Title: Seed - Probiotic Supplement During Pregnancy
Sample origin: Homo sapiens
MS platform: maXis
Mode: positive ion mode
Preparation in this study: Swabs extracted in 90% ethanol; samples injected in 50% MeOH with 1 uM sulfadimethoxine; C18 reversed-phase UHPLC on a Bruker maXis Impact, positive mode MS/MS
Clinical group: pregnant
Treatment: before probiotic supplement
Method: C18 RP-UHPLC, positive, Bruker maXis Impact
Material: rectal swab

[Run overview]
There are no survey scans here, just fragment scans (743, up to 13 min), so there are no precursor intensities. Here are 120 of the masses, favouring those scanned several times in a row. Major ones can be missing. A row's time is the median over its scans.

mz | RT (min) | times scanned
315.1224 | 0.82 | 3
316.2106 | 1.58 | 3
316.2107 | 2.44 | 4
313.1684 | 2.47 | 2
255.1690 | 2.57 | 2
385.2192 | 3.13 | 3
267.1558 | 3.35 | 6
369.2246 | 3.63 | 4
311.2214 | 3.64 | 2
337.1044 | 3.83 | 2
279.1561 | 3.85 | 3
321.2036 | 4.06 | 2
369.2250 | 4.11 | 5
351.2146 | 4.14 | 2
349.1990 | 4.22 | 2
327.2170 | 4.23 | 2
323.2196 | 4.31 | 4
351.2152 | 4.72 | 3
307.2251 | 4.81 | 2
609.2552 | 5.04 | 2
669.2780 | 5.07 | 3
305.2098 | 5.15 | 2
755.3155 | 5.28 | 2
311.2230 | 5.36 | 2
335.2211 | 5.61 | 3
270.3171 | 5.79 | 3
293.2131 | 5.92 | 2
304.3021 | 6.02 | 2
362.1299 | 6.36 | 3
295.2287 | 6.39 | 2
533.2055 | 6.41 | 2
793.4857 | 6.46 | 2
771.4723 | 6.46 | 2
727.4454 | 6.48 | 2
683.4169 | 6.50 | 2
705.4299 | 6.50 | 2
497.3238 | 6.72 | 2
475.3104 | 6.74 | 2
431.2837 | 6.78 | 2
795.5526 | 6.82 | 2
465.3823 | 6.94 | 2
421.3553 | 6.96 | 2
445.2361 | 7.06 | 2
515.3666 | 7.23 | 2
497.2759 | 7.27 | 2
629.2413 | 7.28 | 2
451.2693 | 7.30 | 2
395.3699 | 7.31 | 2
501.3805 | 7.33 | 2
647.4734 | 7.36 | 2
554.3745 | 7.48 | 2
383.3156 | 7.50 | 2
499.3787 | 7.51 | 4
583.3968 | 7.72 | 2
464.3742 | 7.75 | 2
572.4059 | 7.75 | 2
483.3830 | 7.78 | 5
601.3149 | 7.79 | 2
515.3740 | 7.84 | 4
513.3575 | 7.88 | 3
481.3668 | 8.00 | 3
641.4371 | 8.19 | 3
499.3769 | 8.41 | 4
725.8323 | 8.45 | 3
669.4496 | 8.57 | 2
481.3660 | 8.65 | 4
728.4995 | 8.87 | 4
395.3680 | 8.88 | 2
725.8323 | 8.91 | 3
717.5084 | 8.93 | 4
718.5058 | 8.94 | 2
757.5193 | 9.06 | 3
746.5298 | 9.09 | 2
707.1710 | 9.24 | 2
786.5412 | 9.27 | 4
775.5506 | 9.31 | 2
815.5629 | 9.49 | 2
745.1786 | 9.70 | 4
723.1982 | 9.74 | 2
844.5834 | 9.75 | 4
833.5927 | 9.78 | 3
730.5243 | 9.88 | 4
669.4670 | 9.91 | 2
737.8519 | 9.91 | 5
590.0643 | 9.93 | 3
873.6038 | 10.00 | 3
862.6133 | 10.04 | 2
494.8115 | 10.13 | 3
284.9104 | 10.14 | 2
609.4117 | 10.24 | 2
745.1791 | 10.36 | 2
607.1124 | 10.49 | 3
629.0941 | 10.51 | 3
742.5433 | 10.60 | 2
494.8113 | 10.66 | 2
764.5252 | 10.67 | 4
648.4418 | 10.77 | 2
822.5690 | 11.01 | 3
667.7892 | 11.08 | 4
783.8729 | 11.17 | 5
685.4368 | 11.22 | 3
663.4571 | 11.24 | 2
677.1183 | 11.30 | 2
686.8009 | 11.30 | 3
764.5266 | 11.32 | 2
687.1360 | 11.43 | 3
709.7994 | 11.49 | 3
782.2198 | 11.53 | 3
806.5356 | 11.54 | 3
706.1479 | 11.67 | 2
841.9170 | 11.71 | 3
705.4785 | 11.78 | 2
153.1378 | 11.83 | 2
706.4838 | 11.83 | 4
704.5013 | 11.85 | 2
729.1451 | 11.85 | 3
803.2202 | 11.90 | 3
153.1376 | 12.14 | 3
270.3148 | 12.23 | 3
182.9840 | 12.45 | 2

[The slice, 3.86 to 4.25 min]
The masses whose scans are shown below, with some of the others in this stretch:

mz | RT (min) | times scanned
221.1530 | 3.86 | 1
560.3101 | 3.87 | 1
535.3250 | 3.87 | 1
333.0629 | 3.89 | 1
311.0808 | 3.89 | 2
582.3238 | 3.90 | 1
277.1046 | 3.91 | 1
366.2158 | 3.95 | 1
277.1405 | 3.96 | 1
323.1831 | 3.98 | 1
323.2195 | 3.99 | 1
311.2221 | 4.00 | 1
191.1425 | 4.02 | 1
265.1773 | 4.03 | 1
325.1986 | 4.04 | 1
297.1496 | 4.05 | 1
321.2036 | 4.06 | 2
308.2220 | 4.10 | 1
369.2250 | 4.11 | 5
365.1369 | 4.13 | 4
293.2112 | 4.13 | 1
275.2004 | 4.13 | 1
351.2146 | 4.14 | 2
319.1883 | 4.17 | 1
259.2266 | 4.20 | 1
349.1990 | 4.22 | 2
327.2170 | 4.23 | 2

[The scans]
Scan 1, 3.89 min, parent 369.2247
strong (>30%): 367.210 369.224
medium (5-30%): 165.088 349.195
Ion C18H34NaO6+, likely [M+Na]+ of C18H34O6; structure open.

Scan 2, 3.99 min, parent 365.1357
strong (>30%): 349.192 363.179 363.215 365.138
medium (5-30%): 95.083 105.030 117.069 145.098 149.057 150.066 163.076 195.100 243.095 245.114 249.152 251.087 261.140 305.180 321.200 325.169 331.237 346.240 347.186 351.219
Composition C20H22NaO5+; not identified further. Another ion of the same compound would help confirm this.

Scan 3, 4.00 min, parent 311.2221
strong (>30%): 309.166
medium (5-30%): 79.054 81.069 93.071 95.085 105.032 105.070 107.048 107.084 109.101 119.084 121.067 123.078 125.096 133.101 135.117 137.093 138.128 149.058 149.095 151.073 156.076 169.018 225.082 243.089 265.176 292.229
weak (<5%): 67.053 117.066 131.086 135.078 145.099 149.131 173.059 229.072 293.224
Best ion formula, uncertain: C18H31O4+. Some main peaks are unassigned, so the spectrum may be mixed.

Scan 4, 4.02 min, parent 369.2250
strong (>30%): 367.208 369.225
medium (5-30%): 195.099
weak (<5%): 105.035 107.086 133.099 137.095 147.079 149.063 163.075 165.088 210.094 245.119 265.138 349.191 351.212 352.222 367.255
Losses from the precursor: H2O to 351.212. By mass alone: 107.086 C8H11+. Candidate ion formulas, none certain: C15H33N2O8+, score 0.09.

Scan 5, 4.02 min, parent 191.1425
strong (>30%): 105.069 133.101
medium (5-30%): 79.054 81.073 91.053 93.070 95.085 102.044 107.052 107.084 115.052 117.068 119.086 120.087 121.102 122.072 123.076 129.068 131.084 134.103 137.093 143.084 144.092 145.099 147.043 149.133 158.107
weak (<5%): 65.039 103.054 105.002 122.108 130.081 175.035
Composition C13H19O+; not identified further. (p = 1.00).
Peak assignments: 65.039: C5H5+ (C8H14O lost); 79.054: C6H7+ (C7H12O lost); 91.053: C7H7+ (C6H12O lost); 93.070: C7H9+ (C6H10O lost); 95.085: C7H11+ (C6H8O lost); 103.054: C8H7+ (C5H12O lost); 105.069: C8H9+ (C5H10O lost); 107.084: C8H11+ (C5H8O lost); 117.068: C9H9+ (C4H10O lost); 119.086: C9H11+ (C4H8O lost); 129.068: C10H9+; 131.084: C10H11+ (C3H8O lost); 133.101: C10H13+ (C3H6O lost); 143.084: C11H11+; 145.099: C11H13+ (C2H6O lost); 149.133: C11H17+ (C2H2O lost)

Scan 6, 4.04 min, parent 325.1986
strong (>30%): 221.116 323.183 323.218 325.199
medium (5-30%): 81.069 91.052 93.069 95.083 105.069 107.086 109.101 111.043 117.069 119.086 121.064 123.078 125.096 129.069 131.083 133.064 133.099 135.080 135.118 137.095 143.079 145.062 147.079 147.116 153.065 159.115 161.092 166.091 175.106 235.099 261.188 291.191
By mass alone: 109.101 C8H13+, 107.086 C8H11+.

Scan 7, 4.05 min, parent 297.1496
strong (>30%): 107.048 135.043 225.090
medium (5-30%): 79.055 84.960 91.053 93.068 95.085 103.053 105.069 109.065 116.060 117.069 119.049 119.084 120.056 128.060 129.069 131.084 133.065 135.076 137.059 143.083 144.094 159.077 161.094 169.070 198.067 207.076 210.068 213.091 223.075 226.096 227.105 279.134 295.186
Composition C19H21O3+; not identified further. (p = 1.00).
Peak assignments: 79.055: C6H7+; 91.053: C7H7+; 93.068: C7H9+; 95.085: C7H11+; 103.053: C8H7+ (C11H14O3 lost); 105.069: C8H9+ (C11H12O3 lost); 107.048: C7H7O+ (C12H14O2 lost); 109.065: C7H9O+ (C12H12O2 lost); 117.069: C9H9+ (C10H12O3 lost); 119.049: C8H7O+ (C11H14O2 lost); 119.084: C9H11+ (C10H10O3 lost); 129.069: C10H9+ (C9H12O3 lost); 131.084: C10H11+ (C9H10O3 lost); 133.065: C9H9O+ (C10H12O2 lost); 135.043: C8H7O2+ (C11H14O lost); 137.059: C8H9O2+ (C11H12O lost); 143.083: C11H11+ (C8H10O3 lost); 161.094: C11H13O+ (C8H8O2 lost); 213.091: C14H13O2+ (C5H8O lost); 223.075: C15H11O2+ (C4H10O lost); 225.090: C15H13O2+ (C4H8O lost); 227.105: C15H15O2+ (C4H6O lost); 279.134: C19H19O2+ (H2O lost)

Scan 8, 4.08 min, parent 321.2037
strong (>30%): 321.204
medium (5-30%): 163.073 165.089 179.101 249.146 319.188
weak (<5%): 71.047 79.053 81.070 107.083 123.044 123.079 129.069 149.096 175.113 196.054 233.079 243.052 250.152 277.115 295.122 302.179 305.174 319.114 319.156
[M+H]+ of C19H28O4; best candidate, uncertain: 5'-Carboxy-alpha-chromanol, Cc1c(C)c2c(c(C)c1O)CCC(C)(CCCC(C)C(=O)O)O2. A better scan would help confirm this. (p = 0.51).
Candidates for C19H28O4 [M+H]+, with the chance of each: 5'-Carboxy-alpha-chromanol, Cc1c(C)c2c(c(C)c1O)CCC(C)(CCCC(C)C(=O)O)O2 (51%); Cc1c(C)c2c(c(C)c1O)CCC(C)(CCC(=O)OC(C)C)O2 (3%); not listed (46%)
Peak assignments: 71.047: C4H7O+; 79.053: C6H7+; 81.070: C6H9+; 107.083: C8H11+; 123.044: C7H7O2+ (C12H22O2 lost); 123.079: C8H11O+ (C11H18O3 lost); 129.069: C10H9+ (C9H20O4 lost); 149.096: C10H13O+ (C9H16O3 lost); 163.073: C10H11O2+ (C9H18O2 lost); 165.089: C10H13O2+ (C9H16O2 lost); 249.146: C15H21O3+ (C4H8O lost); 305.174: C18H25O4+ (CH4 lost); 321.204: C19H29O4+ precursor

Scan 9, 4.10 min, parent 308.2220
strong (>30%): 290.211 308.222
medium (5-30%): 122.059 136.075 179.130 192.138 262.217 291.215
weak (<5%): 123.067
Ion C18H30NO3+, likely [M+H]+ of C18H29NO3; structure open. (p = 1.00). Class: Pyridines and derivatives.
Peak assignments: 122.059: C7H8NO+ (C11H22O2 lost); 136.075: C8H10NO+ (C10H20O2 lost); 192.138: C12H18NO+ (C6H12O2 lost); 262.217: C17H28NO+ (CH2O2 lost); 290.211: C18H28NO2+ (H2O lost); 308.222: C18H30NO3+ precursor

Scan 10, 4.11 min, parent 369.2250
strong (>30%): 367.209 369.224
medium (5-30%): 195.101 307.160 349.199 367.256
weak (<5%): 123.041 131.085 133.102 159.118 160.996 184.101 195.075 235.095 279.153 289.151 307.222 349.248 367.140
Best ion formula, uncertain: C18H34NaO6+. Another ion of the same compound would help confirm this.

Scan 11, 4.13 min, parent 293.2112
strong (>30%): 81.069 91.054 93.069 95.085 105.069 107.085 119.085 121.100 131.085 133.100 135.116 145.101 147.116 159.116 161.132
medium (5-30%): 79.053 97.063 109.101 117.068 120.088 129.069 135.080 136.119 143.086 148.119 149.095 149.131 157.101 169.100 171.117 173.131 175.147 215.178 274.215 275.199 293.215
Ion C18H29O3+, likely [M+H]+ of C18H28O3; structure open. (p = 0.83).
Candidates for C18H28O3 [M+H]+, with the chance of each: CC1C=CC2CCCCC2C1CCC1CC(O)CC(=O)O1 (23%); not listed (77%)
Peak assignments: 79.053: C6H7+; 81.069: C6H9+; 91.054: C7H7+; 93.069: C7H9+; 95.085: C7H11+ (C11H18O3 lost); 97.063: C6H9O+ (C12H20O2 lost); 105.069: C8H9+ (C10H20O3 lost); 107.085: C8H11+ (C10H18O3 lost); 109.101: C8H13+ (C10H16O3 lost); 117.068: C9H9+ (C9H20O3 lost); 119.085: C9H11+ (C9H18O3 lost); 121.100: C9H13+ (C9H16O3 lost); 129.069: C10H9+; 131.085: C10H11+ (C8H18O3 lost); 133.100: C10H13+ (C8H16O3 lost); 135.080: C9H11O+ (C9H18O2 lost); 135.116: C10H15+ (C8H14O3 lost); 143.086: C11H11+; 145.101: C11H13+ (C7H16O3 lost); 147.116: C11H15+ (C7H14O3 lost); 149.095: C10H13O+ (C8H16O2 lost); 149.131: C11H17+ (C7H12O3 lost); 157.101: C12H13+; 159.116: C12H15+ (C6H14O3 lost); 161.132: C12H17+ (C6H12O3 lost); 173.131: C13H17+ (C5H12O3 lost); 175.147: C13H19+ (C5H10O3 lost); 215.178: C16H23+ (C2H6O3 lost); 275.199: C18H27O2+ (H2O lost)

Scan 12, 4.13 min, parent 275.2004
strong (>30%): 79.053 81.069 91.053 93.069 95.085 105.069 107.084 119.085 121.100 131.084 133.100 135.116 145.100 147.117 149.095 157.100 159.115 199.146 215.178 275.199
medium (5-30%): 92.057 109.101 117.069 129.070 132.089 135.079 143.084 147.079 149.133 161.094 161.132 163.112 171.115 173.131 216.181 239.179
Elutes with scan 11, and together they fit one molecule, C18H28O3, as [M+H]+ there and [M+H-H2O]+ here. So this ion is probably C18H27O2+.
Peak assignments: 79.053: C6H7+ (C12H20O2 lost); 81.069: C6H9+ (C12H18O2 lost); 91.053: C7H7+ (C11H20O2 lost); 93.069: C7H9+ (C11H18O2 lost); 95.085: C7H11+ (C11H16O2 lost); 105.069: C8H9+ (C10H18O2 lost); 107.084: C8H11+ (C10H16O2 lost); 109.101: C8H13+ (C10H14O2 lost); 117.069: C9H9+ (C9H18O2 lost); 119.085: C9H11+ (C9H16O2 lost); 121.100: C9H13+ (C9H14O2 lost); 129.070: C10H9+ (C8H18O2 lost); 131.084: C10H11+ (C8H16O2 lost); 133.100: C10H13+ (C8H14O2 lost); 135.079: C9H11O+ (C9H16O lost); 135.116: C10H15+ (C8H12O2 lost); 143.084: C11H11+ (C7H16O2 lost); 145.100: C11H13+ (C7H14O2 lost); 147.079: C10H11O+ (C8H16O lost); 147.117: C11H15+ (C7H12O2 lost); 149.095: C10H13O+ (C8H14O lost); 149.133: C11H17+ (C7H10O2 lost); 157.100: C12H13+ (C6H14O2 lost); 159.115: C12H15+ (C6H12O2 lost); 161.094: C11H13O+ (C7H14O lost); 161.132: C12H17+ (C6H10O2 lost); 163.112: C11H15O+ (C7H12O lost); 171.115: C13H15+ (C5H12O2 lost); 173.131: C13H17+ (C5H10O2 lost); 199.146: C15H19+ (C3H8O2 lost); 215.178: C16H23+ (C2H4O2 lost); 239.179: C18H23+ (2 H2O lost); 275.199: C18H27O2+ precursor

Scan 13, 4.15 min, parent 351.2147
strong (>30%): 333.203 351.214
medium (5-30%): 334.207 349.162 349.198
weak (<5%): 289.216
Best ion formula, uncertain: C20H31O5+. A better scan would help confirm this. (p = 0.88).
Peak assignments: 289.216: C19H29O2+ (CH2O3 lost); 333.203: C20H29O4+ (H2O lost); 351.214: C20H31O5+ precursor

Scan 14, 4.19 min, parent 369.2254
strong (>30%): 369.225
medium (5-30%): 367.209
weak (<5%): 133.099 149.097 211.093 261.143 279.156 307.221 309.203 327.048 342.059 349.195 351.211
Ion C18H34NaO6+, likely [M+Na]+ of C18H34O6; structure open.

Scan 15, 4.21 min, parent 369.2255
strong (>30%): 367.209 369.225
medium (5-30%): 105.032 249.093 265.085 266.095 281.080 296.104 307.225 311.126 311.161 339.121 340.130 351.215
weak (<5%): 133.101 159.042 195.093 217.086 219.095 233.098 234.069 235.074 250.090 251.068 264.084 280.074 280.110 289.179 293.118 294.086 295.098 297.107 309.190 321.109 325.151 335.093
Best ion formula, uncertain: C18H34NaO6+. A better scan would help confirm this.

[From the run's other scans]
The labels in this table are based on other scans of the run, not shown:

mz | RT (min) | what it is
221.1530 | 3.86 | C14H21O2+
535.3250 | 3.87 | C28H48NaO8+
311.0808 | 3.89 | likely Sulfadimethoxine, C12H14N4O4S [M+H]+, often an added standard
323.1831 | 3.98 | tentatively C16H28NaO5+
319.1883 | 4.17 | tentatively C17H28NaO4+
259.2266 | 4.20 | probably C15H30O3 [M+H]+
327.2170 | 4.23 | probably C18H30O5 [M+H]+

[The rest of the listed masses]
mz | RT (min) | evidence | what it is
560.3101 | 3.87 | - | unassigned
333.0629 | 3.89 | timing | probably [M+Na]+ of the molecule that gives 311.0808 (likely Sulfadimethoxine), often an added standard
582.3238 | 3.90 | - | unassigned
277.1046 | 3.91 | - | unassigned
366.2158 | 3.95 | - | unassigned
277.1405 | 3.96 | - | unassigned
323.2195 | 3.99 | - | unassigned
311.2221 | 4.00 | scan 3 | tentatively C18H31O4+ (the spectrum may be mixed)
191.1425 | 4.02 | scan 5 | C13H19O+
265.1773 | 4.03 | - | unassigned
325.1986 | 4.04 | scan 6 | unassigned
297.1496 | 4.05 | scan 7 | C19H21O3+
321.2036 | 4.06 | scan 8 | tentatively 5'-Carboxy-alpha-chromanol, C19H28O4 [M+H]+
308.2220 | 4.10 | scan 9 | probably C18H29NO3 [M+H]+
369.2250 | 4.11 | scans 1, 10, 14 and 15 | probably C18H34O6 [M+Na]+
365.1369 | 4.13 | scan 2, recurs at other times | probably C20H22NaO5+ (perhaps background, or a peak's tail)
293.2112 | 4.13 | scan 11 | probably C18H28O3 [M+H]+
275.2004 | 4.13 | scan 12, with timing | probably [M+H-H2O]+ of the molecule that gives 293.2112 (C18H28O3)
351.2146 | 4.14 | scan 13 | tentatively C20H31O5+
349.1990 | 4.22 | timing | probably [M+Na]+ of the molecule that gives 327.2170 (C18H30O5)

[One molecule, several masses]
- At 3.89 min, 2 masses probably come from one molecule, likely Sulfadimethoxine (C12H14N4O4S), often an added standard: 311.0808 [M+H]+ and 333.0629 [M+Na]+.
- At 4.13 min, 2 masses probably come from one molecule, C18H28O3: 293.2112 [M+H]+ and 275.2004 [M+H-H2O]+.
- At 4.23 min, 2 masses probably come from one molecule, C18H30O5: 327.2170 [M+H]+ and 349.1990 [M+Na]+.